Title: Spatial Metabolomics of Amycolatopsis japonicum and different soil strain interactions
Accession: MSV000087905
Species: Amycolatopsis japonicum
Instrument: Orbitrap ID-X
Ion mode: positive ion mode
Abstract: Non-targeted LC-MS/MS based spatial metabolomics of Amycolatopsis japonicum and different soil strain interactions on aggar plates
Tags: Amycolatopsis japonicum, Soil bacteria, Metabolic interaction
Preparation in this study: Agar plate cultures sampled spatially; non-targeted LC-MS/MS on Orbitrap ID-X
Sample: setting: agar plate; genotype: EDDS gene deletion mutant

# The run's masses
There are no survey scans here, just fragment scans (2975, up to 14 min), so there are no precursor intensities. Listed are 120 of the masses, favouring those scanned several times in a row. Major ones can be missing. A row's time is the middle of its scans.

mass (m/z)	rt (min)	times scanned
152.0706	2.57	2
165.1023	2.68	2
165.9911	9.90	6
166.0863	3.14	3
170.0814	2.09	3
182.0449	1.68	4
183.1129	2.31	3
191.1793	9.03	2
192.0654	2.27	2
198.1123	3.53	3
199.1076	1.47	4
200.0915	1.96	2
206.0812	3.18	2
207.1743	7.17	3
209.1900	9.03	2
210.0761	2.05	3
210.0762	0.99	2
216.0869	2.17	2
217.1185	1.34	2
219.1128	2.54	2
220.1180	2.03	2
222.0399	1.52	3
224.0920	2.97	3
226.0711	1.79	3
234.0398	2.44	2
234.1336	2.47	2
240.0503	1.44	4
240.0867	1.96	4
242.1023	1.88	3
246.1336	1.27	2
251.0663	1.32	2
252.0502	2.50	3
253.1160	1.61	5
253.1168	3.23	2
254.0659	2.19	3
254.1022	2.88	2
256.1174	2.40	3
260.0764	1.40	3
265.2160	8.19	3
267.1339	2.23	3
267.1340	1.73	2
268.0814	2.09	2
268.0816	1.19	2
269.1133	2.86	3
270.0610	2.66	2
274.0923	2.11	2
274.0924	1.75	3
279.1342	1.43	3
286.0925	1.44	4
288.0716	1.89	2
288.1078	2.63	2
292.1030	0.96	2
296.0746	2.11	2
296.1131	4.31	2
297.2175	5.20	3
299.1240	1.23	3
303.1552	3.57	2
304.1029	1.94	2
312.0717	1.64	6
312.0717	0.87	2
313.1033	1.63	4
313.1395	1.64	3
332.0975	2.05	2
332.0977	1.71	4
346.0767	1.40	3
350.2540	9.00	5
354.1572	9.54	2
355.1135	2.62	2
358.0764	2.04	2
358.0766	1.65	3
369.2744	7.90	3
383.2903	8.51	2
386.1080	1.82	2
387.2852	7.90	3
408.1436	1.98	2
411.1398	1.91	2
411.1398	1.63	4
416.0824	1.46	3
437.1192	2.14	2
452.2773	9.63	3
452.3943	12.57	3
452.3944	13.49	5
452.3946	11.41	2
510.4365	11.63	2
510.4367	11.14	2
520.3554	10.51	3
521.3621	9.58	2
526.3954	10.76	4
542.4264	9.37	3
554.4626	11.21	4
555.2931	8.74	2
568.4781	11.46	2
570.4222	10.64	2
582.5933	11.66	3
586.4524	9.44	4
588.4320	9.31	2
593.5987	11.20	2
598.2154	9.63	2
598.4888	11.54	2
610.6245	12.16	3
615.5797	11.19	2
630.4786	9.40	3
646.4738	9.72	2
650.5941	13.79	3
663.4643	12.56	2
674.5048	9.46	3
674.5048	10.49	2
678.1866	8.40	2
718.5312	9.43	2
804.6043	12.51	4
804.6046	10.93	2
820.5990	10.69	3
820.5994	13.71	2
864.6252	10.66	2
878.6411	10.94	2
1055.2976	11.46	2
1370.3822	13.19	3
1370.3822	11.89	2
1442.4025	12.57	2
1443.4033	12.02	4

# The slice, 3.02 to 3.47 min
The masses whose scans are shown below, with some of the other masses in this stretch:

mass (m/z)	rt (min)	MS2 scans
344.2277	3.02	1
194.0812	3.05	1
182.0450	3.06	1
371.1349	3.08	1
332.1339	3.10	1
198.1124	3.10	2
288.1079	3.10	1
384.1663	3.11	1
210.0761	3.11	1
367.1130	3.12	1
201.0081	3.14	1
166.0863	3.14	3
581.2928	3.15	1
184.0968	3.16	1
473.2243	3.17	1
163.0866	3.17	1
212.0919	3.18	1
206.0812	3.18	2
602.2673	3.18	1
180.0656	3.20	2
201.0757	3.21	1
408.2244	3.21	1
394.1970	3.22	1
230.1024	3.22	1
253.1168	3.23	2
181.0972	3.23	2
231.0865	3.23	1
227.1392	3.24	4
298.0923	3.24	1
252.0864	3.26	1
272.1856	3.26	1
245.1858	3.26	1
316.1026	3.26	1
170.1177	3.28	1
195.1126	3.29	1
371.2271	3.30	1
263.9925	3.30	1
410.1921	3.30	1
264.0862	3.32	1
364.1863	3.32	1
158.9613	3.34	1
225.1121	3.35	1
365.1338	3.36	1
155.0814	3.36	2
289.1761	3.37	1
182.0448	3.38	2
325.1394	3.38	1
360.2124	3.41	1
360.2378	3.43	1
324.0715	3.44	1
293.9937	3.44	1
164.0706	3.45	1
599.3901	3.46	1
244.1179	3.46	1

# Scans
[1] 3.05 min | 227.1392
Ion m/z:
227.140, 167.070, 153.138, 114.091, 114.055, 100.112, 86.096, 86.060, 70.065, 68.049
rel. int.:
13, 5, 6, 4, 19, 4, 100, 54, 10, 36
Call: [M+H]+ of C11H18N2O3. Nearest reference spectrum cyclo(L-Leu-L-4-Hyp), C1C(O)CC2C(=O)NC(CC(C)C)C(=O)N12; the fit is partial, so an isomer is as likely.
Peaks: 68.049: C4H6N+ loss of C7H13NO3; 70.065: C4H8N+ loss of C7H11NO3; 86.060: C4H8NO+ loss of C7H11NO2; 86.096: C5H12N+ loss of C6H7NO3; 114.055: C5H8NO2+ loss of C6H11NO; 114.091: C6H12NO+ loss of C5H7NO2; 153.138: C9H17N2+ loss of C2H2O3; 227.140: C11H19N2O3+ (precursor)

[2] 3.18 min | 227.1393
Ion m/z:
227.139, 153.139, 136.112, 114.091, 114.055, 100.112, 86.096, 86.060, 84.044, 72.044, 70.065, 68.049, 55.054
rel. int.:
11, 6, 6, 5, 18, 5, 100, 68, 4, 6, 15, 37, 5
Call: Tentative: cyclo(L-Leu-L-4-Hyp) (C11H18N2O3, [M+H]+), CC(C)CC1NC(=O)C2CC(O)CN2C1=O, or a close isomer.
Peaks: 68.049: C4H6N+ loss of C7H13NO3; 70.065: C4H8N+ loss of C7H11NO3; 72.044: C3H6NO+ loss of C8H13NO2; 86.060: C4H8NO+ loss of C7H11NO2; 86.096: C5H12N+ loss of C6H7NO3; 114.055: C5H8NO2+ loss of C6H11NO; 114.091: C6H12NO+ loss of C5H7NO2; 136.112: C9H14N+ loss of C2H5NO3; 153.139: C9H17N2+ loss of C2H2O3; 227.139: C11H19N2O3+ (precursor)

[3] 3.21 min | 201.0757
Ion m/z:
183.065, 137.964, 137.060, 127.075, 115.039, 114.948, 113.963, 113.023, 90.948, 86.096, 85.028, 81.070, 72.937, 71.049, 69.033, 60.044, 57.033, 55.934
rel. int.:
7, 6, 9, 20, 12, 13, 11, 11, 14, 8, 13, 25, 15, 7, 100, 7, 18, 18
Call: Ion formula C9H13O5+; adduct and structure open.
Peaks: 57.033: C3H5O+ loss of C6H8O4; 69.033: C4H5O+ loss of C5H8O4; 71.049: C4H7O+ loss of C5H6O4; 81.070: C6H9+ loss of C3H4O5; 85.028: C4H5O2+ loss of C5H8O3; 113.023: C5H5O3+ loss of C4H8O2; 115.039: C5H7O3+ loss of C4H6O2; 127.075: C7H11O2+ loss of C2H2O3; 137.060: C8H9O2+ loss of CH2O2 + H2O; 183.065: C9H11O4+ loss of H2O

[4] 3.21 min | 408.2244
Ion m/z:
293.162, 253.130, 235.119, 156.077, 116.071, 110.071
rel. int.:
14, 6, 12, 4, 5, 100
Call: C19H30N5O5+; most likely C19H29N5O5 as [M+H]+. No structure assigned.
Structure candidates for C19H29N5O5 [M+H]+, most likely first: 9% CCC(C)C(NC(C)=O)C(=O)NC(Cc1cnc[nH]1)C(=O)N1CCCC1C(=O)O (in silico); 6% CC(=O)NC(CC(C)C)C(=O)NC(Cc1cnc[nH]1)C(=O)N1CCCC1C(=O)O (in silico); 85% not listed
Peaks: 110.071: C5H8N3+; 116.071: C5H10NO2+; 156.077: C6H10N3O2+; 235.119: C11H15N4O2+ loss of C8H15NO3; 293.162: C16H23NO4+•

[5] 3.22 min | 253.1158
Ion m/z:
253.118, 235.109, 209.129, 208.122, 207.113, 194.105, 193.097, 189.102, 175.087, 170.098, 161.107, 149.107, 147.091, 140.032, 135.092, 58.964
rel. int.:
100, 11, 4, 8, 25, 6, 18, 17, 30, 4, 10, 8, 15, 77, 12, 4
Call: No confident formula. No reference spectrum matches.

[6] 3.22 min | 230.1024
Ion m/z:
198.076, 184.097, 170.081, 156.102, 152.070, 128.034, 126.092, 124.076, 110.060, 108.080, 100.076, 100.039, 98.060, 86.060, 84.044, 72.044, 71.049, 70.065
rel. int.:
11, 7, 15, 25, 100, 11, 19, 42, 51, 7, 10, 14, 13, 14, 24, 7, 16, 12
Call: C10H16NO5+; most likely C10H15NO5 as [M+H]+. No structure assigned.
Peaks: 70.065: C4H8N+ loss of C6H8O5; 71.049: C4H7O+ loss of C6H9NO4; 72.044: C3H6NO+ loss of C7H10O4; 84.044: C4H6NO+ loss of C6H10O4; 86.060: C4H8NO+ loss of C6H8O4; 98.060: C5H8NO+ loss of C5H8O4; 100.039: C4H6NO2+ loss of C6H10O3; 100.076: C5H10NO+ loss of C5H6O4; 108.080: C7H10N+ loss of C3H6O5; 110.060: C6H8NO+ loss of C4H8O4; 124.076: C7H10NO+ loss of C3H6O4; 126.092: C7H12NO+ loss of C3H4O4; 128.034: C5H6NO3+ loss of C5H10O2; 152.070: C8H10NO2+ loss of C2H6O3; 156.102: C8H14NO2+ loss of C2H2O3; 170.081: C8H12NO3+ loss of C2H4O2; 184.097: C9H14NO3+ loss of CH2O2; 198.076: C9H12NO4+ loss of CH4O

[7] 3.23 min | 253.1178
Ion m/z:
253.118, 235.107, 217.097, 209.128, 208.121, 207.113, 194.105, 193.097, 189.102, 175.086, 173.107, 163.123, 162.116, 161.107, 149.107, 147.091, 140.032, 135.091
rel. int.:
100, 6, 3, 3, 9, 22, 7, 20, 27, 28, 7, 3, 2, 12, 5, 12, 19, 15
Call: [M+H]+ of C12H16N2O4; best candidate, uncertain: 3-ethyl-2,5-pyrazinedipropanoic acid, CCc1nc(CCC(=O)O)cnc1CCC(=O)O.
Structure candidates for C12H16N2O4 [M+H]+, most likely first: 55% 3-ethyl-2,5-pyrazinedipropanoic acid, CCc1nc(CCC(=O)O)cnc1CCC(=O)O; 11% Cc1nc(CCC(=O)O)c(C)nc1CCC(=O)O; 34% not listed
Peaks: 135.091: C8H11N2+ loss of C4H6O4; 147.091: C9H11N2+ loss of C3H6O4; 149.107: C9H13N2+ loss of C3H4O4; 161.107: C10H13N2+ loss of C2H4O4; 163.123: C10H15N2+ loss of C2H2O4; 173.107: C11H13N2+ loss of CH4O4; 175.086: C10H11N2O+ loss of C2H6O3; 189.102: C11H13N2O+ loss of CH2O2 + H2O; 193.097: C10H13N2O2+ loss of C2H4O2; 194.105: C10H14N2O2+•; 207.113: C11H15N2O2+ loss of CH2O2; 208.121: C11H16N2O2+•; 209.128: C11H17N2O2+ loss of CO2; 217.097: C12H13N2O2+ loss of 2 H2O; 235.107: C12H15N2O3+ loss of H2O; 253.118: C12H17N2O4+ (precursor)

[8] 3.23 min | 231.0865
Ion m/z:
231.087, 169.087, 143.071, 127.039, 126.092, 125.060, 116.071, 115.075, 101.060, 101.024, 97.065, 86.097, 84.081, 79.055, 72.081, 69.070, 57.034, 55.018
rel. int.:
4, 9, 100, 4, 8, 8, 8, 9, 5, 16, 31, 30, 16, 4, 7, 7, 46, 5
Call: Fragments with one fitting formula: 115.075 C6H11O2+, 101.024 C4H5O3+, 97.065 C6H9O+, 84.081 C5H10N+, 72.081 C4H10N+, 69.070 C5H9+, 57.034 C3H5O+, 55.018 C3H3O+. Possible markers: 84.081 (lysine or pipecolate immonium). No confident formula. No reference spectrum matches.

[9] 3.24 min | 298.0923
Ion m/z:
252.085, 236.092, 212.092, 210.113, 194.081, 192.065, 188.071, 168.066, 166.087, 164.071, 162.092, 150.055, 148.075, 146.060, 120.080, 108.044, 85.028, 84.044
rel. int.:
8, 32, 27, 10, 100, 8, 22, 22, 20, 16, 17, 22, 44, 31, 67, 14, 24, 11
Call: C13H16NO7+; most likely C13H15NO7 as [M+H]+. No structure assigned. Likely class: Carboxylic acids and derivatives.
Peaks: 84.044: C4H6NO+; 85.028: C4H5O2+; 108.044: C6H6NO+ loss of C7H10O6; 120.080: C8H10N+ loss of C5H6O7; 146.060: C9H8NO+ loss of C4H8O6; 148.075: C9H10NO+ loss of C4H6O6; 150.055: C8H8NO2+ loss of C5H8O5; 162.092: C10H12NO+ loss of C3H4O6; 164.071: C9H10NO2+ loss of C4H6O5; 166.087: C9H12NO2+ loss of C4H4O5; 168.066: C8H10NO3+ loss of C5H6O4; 188.071: C11H10NO2+ loss of C2H6O5; 192.065: C10H10NO3+ loss of C3H6O4; 194.081: C10H12NO3+ loss of C3H4O4; 210.113: C11H16NO3+ loss of C2O4; 212.092: C10H14NO4+ loss of C3H2O3; 236.092: C12H14NO4+ loss of CH2O3

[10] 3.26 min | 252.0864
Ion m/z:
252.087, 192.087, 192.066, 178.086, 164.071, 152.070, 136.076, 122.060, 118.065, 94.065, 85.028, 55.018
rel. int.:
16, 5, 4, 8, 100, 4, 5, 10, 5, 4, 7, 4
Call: C12H14NO5+; most likely C12H13NO5 as [M+H]+. No structure assigned.
Structure candidates for C12H13NO5 [M+H]+, most likely first: 14% O=C1OC(CO)CN1c1ccc2c(c1)OCCO2; 6% C=CCC(C=O)=C1OC2CC(=O)N2C1C(=O)OC; 6% COC(=O)C1CCC(=O)N1CC(=O)c1ccco1; 74% not listed
Peaks: 55.018: C3H3O+ loss of C9H11NO4; 85.028: C4H5O2+ loss of C8H9NO3; 94.065: C6H8N+ loss of C6H6O5; 118.065: C8H8N+ loss of C4H6O5; 122.060: C7H8NO+ loss of C5H6O4; 136.076: C8H10NO+ loss of C4H4O4; 152.070: C8H10NO2+ loss of C4H4O3; 164.071: C9H10NO2+ loss of C3H4O3; 178.086: C10H12NO2+ loss of C2H2O3; 192.066: C10H10NO3+ loss of C2H4O2; 252.087: C12H14NO5+ (precursor)

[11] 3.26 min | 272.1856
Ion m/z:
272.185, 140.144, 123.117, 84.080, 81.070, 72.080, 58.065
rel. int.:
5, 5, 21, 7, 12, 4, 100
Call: C14H26NO4+; most likely C14H25NO4 as [M+H]+. No structure assigned.
Structure candidates for C14H25NO4 [M+H]+, most likely first: 25% COC(=O)CCC(=O)OC1CC(C)(C)NC(C)(C)C1; 23% CC1(C)CC(OC(=O)CCCC(=O)O)CC(C)(C)N1; 4% CC(CC(=O)OC1CC(C)(C)NC(C)(C)C1)C(=O)O; 48% not listed
Peaks: 58.065: C3H8N+; 72.080: C4H10N+; 81.070: C6H9+ loss of C8H17NO4; 84.080: C5H10N+ loss of C9H16O4; 123.117: C9H15+ loss of C5H11NO4; 140.144: C9H18N+ loss of C5H8O4; 272.185: C14H26NO4+ (precursor)

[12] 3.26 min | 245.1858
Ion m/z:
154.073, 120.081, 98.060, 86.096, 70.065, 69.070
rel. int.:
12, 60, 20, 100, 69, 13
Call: C12H25N2O3+; most likely C12H24N2O3 as [M+H]+. No structure assigned. Likely class: Carboxylic acids and derivatives.
Structure candidates for C12H24N2O3 [M+H]+, most likely first: 8% Isoleucylisoleucine, CCC(C)C(N)C(=O)NC(C(=O)O)C(C)CC; 6% H-Leu-Ile-OH, CCC(C)C(NC(=O)C(N)CC(C)C)C(=O)O; 5% Leucylleucine, CC(C)CC(N)C(=O)NC(CC(C)C)C(=O)O; 4% H-Ile-Leu-OH, CCC(C)C(N)C(=O)NC(CC(C)C)C(=O)O; 77% not listed
Peaks: 69.070: C5H9+ loss of C7H16N2O3; 70.065: C4H8N+ loss of C8H17NO3; 86.096: C5H12N+ loss of C7H13NO3; 98.060: C5H8NO+ loss of C7H17NO2; 120.081: C8H10N+

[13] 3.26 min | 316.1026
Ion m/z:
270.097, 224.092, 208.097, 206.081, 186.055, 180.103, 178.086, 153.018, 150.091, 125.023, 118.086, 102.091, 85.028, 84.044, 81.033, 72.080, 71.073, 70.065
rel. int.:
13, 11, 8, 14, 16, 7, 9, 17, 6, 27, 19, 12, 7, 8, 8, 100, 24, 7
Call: Tentative composition C13H18NO8+.
Peaks: 70.065: C4H8N+; 72.080: C4H10N+; 81.033: C5H5O+; 84.044: C4H6NO+; 85.028: C4H5O2+; 102.091: C5H12NO+; 118.086: C5H12NO2+ loss of C8H6O6; 125.023: C6H5O3+ loss of C7H13NO5; 150.091: C9H12NO+ loss of C4H6O7; 153.018: C7H5O4+ loss of C6H13NO4; 178.086: C10H12NO2+ loss of C3H6O6; 186.055: C11H8NO2+; 206.081: C11H12NO3+ loss of C2H6O5; 208.097: C11H14NO3+ loss of C2H4O5; 224.092: C11H14NO4+ loss of C2H4O4; 270.097: C12H16NO6+ loss of CH2O2

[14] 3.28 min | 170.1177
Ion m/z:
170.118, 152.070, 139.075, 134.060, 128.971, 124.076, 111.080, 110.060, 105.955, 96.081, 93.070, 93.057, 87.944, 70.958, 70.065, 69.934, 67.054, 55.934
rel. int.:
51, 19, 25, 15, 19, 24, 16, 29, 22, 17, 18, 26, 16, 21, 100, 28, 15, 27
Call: Ion formula C9H16NO2+; adduct and structure open.
Peaks: 67.054: C5H7+ loss of C4H9NO2; 70.065: C4H8N+ loss of C5H8O2; 93.057: C6H7N+•; 93.070: C7H9+ loss of C2H7NO2; 96.081: C6H10N+ loss of C3H6O2; 110.060: C6H8NO+ loss of C3H8O; 111.080: C7H11O+ loss of C2H5NO; 124.076: C7H10NO+ loss of C2H6O; 139.075: C8H11O2+ loss of CH5N; 170.118: C9H16NO2+ (precursor)

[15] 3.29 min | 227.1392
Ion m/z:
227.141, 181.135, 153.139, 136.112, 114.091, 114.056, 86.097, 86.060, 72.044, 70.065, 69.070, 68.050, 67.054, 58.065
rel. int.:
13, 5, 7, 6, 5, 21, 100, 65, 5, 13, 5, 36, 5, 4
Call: Formula C11H18N2O3, ion [M+H]+. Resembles cyclo(L-Leu-L-4-Hyp) (CC(C)CC1NC(=O)C2CC(O)CN2C1=O) but not peak for peak; possibly an isomer.
Peaks: 58.065: C3H8N+ loss of C8H11NO3; 67.054: C5H7+ loss of C6H12N2O3; 68.050: C4H6N+ loss of C7H13NO3; 69.070: C5H9+ loss of C6H10N2O3; 70.065: C4H8N+ loss of C7H11NO3; 72.044: C3H6NO+ loss of C8H13NO2; 86.060: C4H8NO+ loss of C7H11NO2; 86.097: C5H12N+ loss of C6H7NO3; 114.056: C5H8NO2+ loss of C6H11NO; 114.091: C6H12NO+ loss of C5H7NO2; 136.112: C9H14N+ loss of C2H5NO3; 153.139: C9H17N2+ loss of C2H2O3; 227.141: C11H19N2O3+ (precursor)

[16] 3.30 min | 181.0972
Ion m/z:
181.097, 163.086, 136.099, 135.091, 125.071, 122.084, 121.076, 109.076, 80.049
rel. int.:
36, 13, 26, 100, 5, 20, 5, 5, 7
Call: Ion formula C9H13N2O2+; adduct and structure open.
Peaks: 80.049: C5H6N+ loss of C4H7NO2; 109.076: C6H9N2+ loss of C3H4O2; 121.076: C7H9N2+ loss of C2H4O2; 122.084: C7H10N2+•; 125.071: C6H9N2O+ loss of C3H4O; 135.091: C8H11N2+ loss of CH2O2; 136.099: C8H12N2+•; 163.086: C9H11N2O+ loss of H2O; 181.097: C9H13N2O2+ (precursor)

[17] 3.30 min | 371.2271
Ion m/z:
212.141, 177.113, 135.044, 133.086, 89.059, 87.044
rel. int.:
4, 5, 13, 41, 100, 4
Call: Octaethylene glycol, OCCOCCOCCOCCOCCOCCOCCOCCO; C16H34O9, [M+H]+. No standard was run.
Structure candidates for C16H34O9 [M+H]+, most likely first: 90% Octaethylene glycol, OCCOCCOCCOCCOCCOCCOCCOCCO; 10% not listed
Peaks: 87.044: C4H7O2+; 89.059: C4H9O2+; 133.086: C6H13O3+; 135.044: C8H7O2+; 177.113: C8H17O4+ loss of C8H18O5

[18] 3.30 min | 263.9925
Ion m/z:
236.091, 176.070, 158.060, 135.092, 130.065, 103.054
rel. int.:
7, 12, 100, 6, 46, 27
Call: No confident formula. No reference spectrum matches.

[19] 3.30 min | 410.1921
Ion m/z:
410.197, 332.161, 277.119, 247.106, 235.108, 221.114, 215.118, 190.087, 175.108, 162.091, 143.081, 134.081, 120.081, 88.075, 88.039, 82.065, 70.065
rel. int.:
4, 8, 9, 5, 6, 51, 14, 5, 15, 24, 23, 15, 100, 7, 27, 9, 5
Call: C19H28N3O7+; most likely C19H27N3O7 as [M+H]+. No structure assigned. Likely class: Carboxylic acids and derivatives.
Peaks: 70.065: C4H8N+; 82.065: C5H8N+; 88.039: C3H6NO2+; 88.075: C4H10NO+; 120.081: C8H10N+; 134.081: C5H12NO3+; 143.081: C6H11N2O2+; 162.091: C10H12NO+; 175.108: C7H15N2O3+; 215.118: C13H15N2O+ loss of C6H13NO6; 221.114: C8H17N2O5+ loss of C11H11NO2; 235.108: C12H15N2O3+ loss of C7H13NO4; 247.106: C13H15N2O3+ loss of C6H13NO4; 277.119: C14H17N2O4+ loss of C5H11NO3; 332.161: C17H22N3O4+ loss of C2H6O3

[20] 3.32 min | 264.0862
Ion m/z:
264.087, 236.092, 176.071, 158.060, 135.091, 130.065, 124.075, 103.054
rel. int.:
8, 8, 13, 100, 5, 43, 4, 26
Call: Tentative composition C13H14NO5+.
Peaks: 103.054: C8H7+ loss of C5H7NO5; 124.075: C7H10NO+ loss of C6H4O4; 130.065: C9H8N+ loss of C4H6O5; 158.060: C10H8NO+ loss of C3H6O4; 176.071: C10H10NO2+ loss of C3H4O3; 236.092: C12H14NO4+ loss of CO; 264.087: C13H14NO5+ (precursor)

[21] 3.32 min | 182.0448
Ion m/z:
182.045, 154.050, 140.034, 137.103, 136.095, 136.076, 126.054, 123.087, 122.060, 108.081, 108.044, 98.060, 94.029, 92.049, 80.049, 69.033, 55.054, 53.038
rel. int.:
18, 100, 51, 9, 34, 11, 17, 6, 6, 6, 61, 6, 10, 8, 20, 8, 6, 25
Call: Ion formula C8H8NO4+; adduct and structure open.
Structure candidates for C8H9NO5 [M+H-H2O]+, most likely first: 17% Clavulanic acid, O=C(O)C1C(=CCO)OC2CC(=O)N21; 83% not listed
Peaks: 53.038: C4H5+ loss of C4H3NO4; 69.033: C4H5O+ loss of C4H3NO3; 80.049: C5H6N+ loss of C3H2O4; 92.049: C6H6N+ loss of C2H2O4; 94.029: C5H4NO+ loss of C3H4O3; 98.060: C5H8NO+ loss of C3O3; 108.044: C6H6NO+ loss of C2H2O3; 126.054: C6H8NO2+ loss of C2O2; 140.034: C6H6NO3+ loss of C2H2O; 154.050: C7H8NO3+ loss of CO; 182.045: C8H8NO4+ (precursor)

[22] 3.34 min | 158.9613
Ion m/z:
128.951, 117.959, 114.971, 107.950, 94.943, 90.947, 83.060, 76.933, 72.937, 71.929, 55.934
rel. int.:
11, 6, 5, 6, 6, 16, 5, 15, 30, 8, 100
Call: Likely salt cluster ion.

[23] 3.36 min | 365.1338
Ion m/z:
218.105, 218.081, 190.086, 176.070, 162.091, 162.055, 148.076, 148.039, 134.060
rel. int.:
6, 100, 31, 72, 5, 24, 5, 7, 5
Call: C17H21N2O7+; most likely C17H20N2O7 as [M+H]+. No structure assigned.
Peaks: 134.060: C8H8NO+; 148.039: C8H6NO2+; 148.076: C9H10NO+; 162.055: C9H8NO2+; 162.091: C10H12NO+; 176.070: C10H10NO2+ loss of C7H11NO5; 190.086: C11H12NO2+ loss of C6H9NO5; 218.081: C12H12NO3+ loss of C5H9NO4

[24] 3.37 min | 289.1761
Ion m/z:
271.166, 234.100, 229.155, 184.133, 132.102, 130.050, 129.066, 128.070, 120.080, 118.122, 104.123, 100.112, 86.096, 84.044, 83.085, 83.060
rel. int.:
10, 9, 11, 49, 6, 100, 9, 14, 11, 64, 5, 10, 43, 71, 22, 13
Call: C13H25N2O5+; most likely C13H24N2O5 as [M+H]+. No structure assigned.
Peaks: 83.060: C4H7N2+; 83.085: C6H11+; 84.044: C4H6NO+; 86.096: C5H12N+; 100.112: C6H14N+ loss of C7H11NO5; 118.122: C6H16NO+ loss of C7H9NO4; 120.080: C8H10N+; 128.070: C6H10NO2+ loss of C7H15NO3; 129.066: C5H9N2O2+ loss of C8H16O3; 130.050: C5H8NO3+ loss of C8H17NO2; 132.102: C6H14NO2+ loss of C7H11NO3; 184.133: C10H18NO2+ loss of C3H7NO3; 229.155: C11H21N2O3+ loss of C2H4O2

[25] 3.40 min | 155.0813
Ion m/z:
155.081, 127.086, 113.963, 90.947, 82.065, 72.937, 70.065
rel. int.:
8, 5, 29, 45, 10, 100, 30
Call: Tentative composition C7H11N2O2+. Some main peaks are unassigned, so the spectrum may be mixed.

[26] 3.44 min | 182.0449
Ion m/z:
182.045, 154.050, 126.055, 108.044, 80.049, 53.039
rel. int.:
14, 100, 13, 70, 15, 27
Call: Ion formula C8H8NO4+; adduct and structure open.
Peaks: 53.039: C4H5+ loss of C4H3NO4; 80.049: C5H6N+ loss of C3H2O4; 108.044: C6H6NO+ loss of C2H2O3; 126.055: C6H8NO2+ loss of C2O2; 154.050: C7H8NO3+ loss of CO; 182.045: C8H8NO4+ (precursor)

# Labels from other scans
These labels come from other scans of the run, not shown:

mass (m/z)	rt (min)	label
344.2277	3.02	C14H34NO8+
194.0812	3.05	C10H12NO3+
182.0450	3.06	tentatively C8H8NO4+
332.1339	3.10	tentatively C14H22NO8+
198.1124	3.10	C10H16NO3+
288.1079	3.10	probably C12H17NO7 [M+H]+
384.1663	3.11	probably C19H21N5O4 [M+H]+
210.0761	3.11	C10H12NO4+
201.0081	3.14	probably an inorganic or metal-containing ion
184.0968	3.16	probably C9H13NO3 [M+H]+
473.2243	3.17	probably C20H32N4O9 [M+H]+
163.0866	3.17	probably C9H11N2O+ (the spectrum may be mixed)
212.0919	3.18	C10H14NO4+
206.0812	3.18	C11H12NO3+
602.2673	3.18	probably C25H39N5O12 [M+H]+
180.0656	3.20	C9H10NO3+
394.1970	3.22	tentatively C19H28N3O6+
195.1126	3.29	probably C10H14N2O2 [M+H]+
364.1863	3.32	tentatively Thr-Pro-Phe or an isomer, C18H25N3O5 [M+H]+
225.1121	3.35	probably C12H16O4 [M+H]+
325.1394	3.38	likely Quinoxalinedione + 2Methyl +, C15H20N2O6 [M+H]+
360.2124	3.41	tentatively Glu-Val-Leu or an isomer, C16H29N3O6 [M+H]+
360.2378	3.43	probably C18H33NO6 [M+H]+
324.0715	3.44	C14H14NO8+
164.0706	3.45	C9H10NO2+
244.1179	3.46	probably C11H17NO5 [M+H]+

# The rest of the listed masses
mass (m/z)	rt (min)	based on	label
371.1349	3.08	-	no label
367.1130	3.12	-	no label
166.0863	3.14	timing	probably [M+H-H2O]+ of the molecule that gives 184.0968 (C9H13NO3)
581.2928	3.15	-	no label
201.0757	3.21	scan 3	C9H13O5+
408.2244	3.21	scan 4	probably C19H29N5O5 [M+H]+
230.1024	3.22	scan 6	probably C10H15NO5 [M+H]+
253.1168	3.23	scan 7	tentatively 3-ethyl-2,5-pyrazinedipropanoic acid, C12H16N2O4 [M+H]+
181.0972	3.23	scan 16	C9H13N2O2+
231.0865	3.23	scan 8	no label
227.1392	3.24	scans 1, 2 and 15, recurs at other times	tentatively cyclo(L-Leu-L-4-Hyp) or an isomer, C11H18N2O3 [M+H]+ (perhaps background, or a peak's tail)
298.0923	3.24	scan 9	probably C13H15NO7 [M+H]+
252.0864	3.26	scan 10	probably C12H13NO5 [M+H]+
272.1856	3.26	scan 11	probably C14H25NO4 [M+H]+
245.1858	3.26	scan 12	probably C12H24N2O3 [M+H]+
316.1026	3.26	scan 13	tentatively C13H18NO8+
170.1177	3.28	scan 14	C9H16NO2+
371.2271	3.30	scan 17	Octaethylene glycol, C16H34O9 [M+H]+, usually a lab contaminant
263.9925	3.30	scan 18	no label
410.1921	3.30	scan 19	probably C19H27N3O7 [M+H]+
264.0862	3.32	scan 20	tentatively C13H14NO5+
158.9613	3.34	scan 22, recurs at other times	probably a salt cluster ion (perhaps background, or a peak's tail)
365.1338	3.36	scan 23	probably C17H20N2O7 [M+H]+
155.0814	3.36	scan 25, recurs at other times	tentatively C7H11N2O2+ (the spectrum may be mixed) (perhaps background, or a peak's tail)
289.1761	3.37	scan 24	probably C13H24N2O5 [M+H]+
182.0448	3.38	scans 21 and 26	C8H8NO4+
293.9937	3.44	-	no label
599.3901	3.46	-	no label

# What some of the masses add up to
- At 3.16 min, 2 masses probably come from one molecule, C9H13NO3: 184.0968 [M+H]+ and 166.0863 [M+H-H2O]+.